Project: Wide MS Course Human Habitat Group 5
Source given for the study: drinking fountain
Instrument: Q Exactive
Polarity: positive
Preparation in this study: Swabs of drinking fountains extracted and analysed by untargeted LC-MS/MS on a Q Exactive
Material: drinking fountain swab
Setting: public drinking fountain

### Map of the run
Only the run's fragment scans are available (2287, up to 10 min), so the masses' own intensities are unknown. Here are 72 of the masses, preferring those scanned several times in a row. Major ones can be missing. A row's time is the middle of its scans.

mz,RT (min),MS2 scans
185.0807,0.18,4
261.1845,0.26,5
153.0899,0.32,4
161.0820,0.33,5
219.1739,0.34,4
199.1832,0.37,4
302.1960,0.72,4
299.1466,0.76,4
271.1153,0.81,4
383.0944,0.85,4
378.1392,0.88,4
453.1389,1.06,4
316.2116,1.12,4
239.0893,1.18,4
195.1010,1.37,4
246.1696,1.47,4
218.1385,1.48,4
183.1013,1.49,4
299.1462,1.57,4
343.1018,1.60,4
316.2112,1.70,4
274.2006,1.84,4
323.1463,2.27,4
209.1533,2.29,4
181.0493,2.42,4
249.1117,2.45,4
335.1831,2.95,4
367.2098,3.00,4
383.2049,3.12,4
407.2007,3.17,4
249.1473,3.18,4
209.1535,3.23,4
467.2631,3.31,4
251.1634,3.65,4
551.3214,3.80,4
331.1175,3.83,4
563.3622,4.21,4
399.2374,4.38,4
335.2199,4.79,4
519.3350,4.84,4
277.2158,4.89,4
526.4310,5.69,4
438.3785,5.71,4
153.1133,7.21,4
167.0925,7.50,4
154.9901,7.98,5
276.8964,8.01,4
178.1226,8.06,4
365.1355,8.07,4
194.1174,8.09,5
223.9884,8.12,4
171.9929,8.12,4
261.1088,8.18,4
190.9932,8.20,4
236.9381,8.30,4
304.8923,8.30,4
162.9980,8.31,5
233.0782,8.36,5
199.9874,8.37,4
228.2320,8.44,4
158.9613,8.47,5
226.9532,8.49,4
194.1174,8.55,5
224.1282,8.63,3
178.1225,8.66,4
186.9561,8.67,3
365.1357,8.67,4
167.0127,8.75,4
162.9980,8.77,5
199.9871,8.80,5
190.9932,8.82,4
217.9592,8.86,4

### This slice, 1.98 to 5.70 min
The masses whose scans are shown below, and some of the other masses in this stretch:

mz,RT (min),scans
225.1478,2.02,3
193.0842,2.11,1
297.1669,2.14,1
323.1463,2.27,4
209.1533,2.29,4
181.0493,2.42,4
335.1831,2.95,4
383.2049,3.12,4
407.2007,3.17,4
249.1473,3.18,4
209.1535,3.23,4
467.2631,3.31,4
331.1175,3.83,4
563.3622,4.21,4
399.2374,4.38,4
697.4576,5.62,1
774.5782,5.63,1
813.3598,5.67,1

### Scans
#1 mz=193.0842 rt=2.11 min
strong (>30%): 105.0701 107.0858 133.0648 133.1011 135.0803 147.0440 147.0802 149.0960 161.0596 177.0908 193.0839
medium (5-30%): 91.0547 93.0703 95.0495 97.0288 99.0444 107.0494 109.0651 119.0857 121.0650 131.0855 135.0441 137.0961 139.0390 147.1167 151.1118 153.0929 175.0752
Tentative composition C9H14NaO3+. This spectrum alone may not be enough to confirm it.
Annotated peaks: 91.0547 C7H7+; 93.0703 C7H9+; 95.0495 C6H7O+ loss of C3H7NaO2; 97.0288 C5H5O2+ loss of C4H9NaO; 99.0444 C5H7O2+ loss of C4H7NaO; 105.0701 C8H9+; 107.0494 C7H7O+; 107.0858 C8H11+ loss of CH3NaO3; 109.0651 C7H9O+ loss of C2H5NaO2; 119.0857 C9H11+; 121.0650 C8H9O+; 133.0648 C9H9O+; 193.0839 precursor

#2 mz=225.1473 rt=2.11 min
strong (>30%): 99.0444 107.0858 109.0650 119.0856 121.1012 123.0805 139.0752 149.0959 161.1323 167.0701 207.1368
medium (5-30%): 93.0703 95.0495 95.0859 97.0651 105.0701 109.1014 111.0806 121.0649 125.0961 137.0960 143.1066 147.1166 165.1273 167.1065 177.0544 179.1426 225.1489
C13H21O3+; most likely C13H20O3 as [M+H]+. No structure assigned.
Annotated peaks: 93.0703 C7H9+; 95.0495 C6H7O+; 95.0859 C7H11+; 97.0651 C6H9O+; 99.0444 C5H7O2+; 105.0701 C8H9+; 107.0858 C8H11+; 109.0650 C7H9O+; 109.1014 C8H13+; 111.0806 C7H11O+; 119.0856 C9H11+; 121.0649 C8H9O+; 137.0960 C9H13O+ loss of C4H8O2; 139.0752 C8H11O2+ loss of C5H10O; 143.1066 C8H15O2+ loss of C5H6O; 147.1166 C11H15+ loss of C2H6O3; 161.1323 C12H17+ loss of CH2O2 + H2O; 165.1273 C11H17O+ loss of C2H4O2; 167.0701 C9H11O3+ loss of C4H10; 167.1065 C10H15O2+ loss of C3H6O; 179.1426 C12H19O+ loss of CH2O2; 225.1489 precursor

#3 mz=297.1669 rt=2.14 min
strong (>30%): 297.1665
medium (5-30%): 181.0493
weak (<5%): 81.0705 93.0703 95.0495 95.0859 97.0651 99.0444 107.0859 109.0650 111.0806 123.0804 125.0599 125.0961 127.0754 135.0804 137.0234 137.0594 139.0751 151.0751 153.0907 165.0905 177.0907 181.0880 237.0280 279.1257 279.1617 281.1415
Tentative composition C14H26NaO5+.
Annotated peaks: 81.0705 C6H9+; 93.0703 C7H9+; 95.0495 C6H7O+; 95.0859 C7H11+; 97.0651 C6H9O+; 99.0444 C5H7O2+; 107.0859 C8H11+; 109.0650 C7H9O+; 111.0806 C7H11O+; 125.0599 C7H9O2+; 127.0754 C7H11O2+; 137.0594 C8H9O2+; 139.0751 C8H11O2+; 151.0751 C9H11O2+; 177.0907 C11H13O2+; 297.1665 precursor

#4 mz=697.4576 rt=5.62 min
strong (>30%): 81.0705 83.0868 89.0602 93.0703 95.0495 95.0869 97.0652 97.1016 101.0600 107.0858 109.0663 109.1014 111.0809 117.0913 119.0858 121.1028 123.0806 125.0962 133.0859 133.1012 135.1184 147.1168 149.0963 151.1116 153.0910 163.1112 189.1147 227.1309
Fragments with one fitting formula: 151.1116 C10H15O+, 147.1168 C11H15+, 119.0858 C9H11+, 117.0913 C6H13O2+, 111.0809 C7H11O+, 109.1014 C8H13+, 107.0858 C8H11+, 101.0600 C5H9O2+, 97.1016 C7H13+, 97.0652 C6H9O+, 95.0495 C6H7O+, 93.0703 C7H9+, 89.0602 C4H9O2+, 81.0705 C6H9+. Possible markers: 89.0602 (polyethylene glycol unit).

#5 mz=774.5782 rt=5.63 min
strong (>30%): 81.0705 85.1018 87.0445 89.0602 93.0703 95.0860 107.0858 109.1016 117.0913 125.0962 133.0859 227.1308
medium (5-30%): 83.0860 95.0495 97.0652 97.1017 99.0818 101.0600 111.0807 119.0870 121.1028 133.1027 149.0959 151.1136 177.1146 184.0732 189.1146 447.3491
Fragments with one fitting formula: 117.0913 C6H13O2+, 111.0807 C7H11O+, 109.1016 C8H13+, 107.0858 C8H11+, 101.0600 C5H9O2+, 97.1017 C7H13+, 97.0652 C6H9O+, 95.0860 C7H11+, 95.0495 C6H7O+, 93.0703 C7H9+, 89.0602 C4H9O2+, 87.0445 C4H7O2+, 85.1018 C6H13+, 83.0860 C6H11+, 81.0705 C6H9+. Possible markers: 89.0602 (polyethylene glycol unit).

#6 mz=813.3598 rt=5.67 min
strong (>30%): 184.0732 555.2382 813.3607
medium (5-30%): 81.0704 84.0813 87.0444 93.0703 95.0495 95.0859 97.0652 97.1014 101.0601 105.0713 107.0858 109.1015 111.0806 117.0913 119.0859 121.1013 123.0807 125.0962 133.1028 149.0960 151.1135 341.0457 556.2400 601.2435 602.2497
Fragments with one fitting formula: 119.0859 C9H11+, 117.0913 C6H13O2+, 111.0806 C7H11O+, 109.1015 C8H13+, 107.0858 C8H11+, 101.0601 C5H9O2+, 97.1014 C7H13+, 97.0652 C6H9O+, 95.0859 C7H11+, 95.0495 C6H7O+, 93.0703 C7H9+, 87.0444 C4H7O2+, 84.0813 C5H10N+, 81.0704 C6H9+. Possible markers: 84.0813 (lysine or pipecolate immonium).

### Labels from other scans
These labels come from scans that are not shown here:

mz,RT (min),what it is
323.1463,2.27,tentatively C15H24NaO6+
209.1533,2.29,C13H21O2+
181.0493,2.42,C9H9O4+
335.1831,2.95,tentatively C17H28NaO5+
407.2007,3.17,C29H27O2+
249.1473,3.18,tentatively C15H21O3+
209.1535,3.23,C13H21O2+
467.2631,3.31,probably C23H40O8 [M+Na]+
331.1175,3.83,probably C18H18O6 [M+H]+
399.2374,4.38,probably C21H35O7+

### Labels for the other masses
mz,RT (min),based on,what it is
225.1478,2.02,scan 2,probably C13H20O3 [M+H]+
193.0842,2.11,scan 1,tentatively C9H14NaO3+
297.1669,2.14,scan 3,tentatively C14H26NaO5+
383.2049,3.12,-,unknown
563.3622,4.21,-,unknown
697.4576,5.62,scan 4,unknown
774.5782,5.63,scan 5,unknown
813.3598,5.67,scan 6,unknown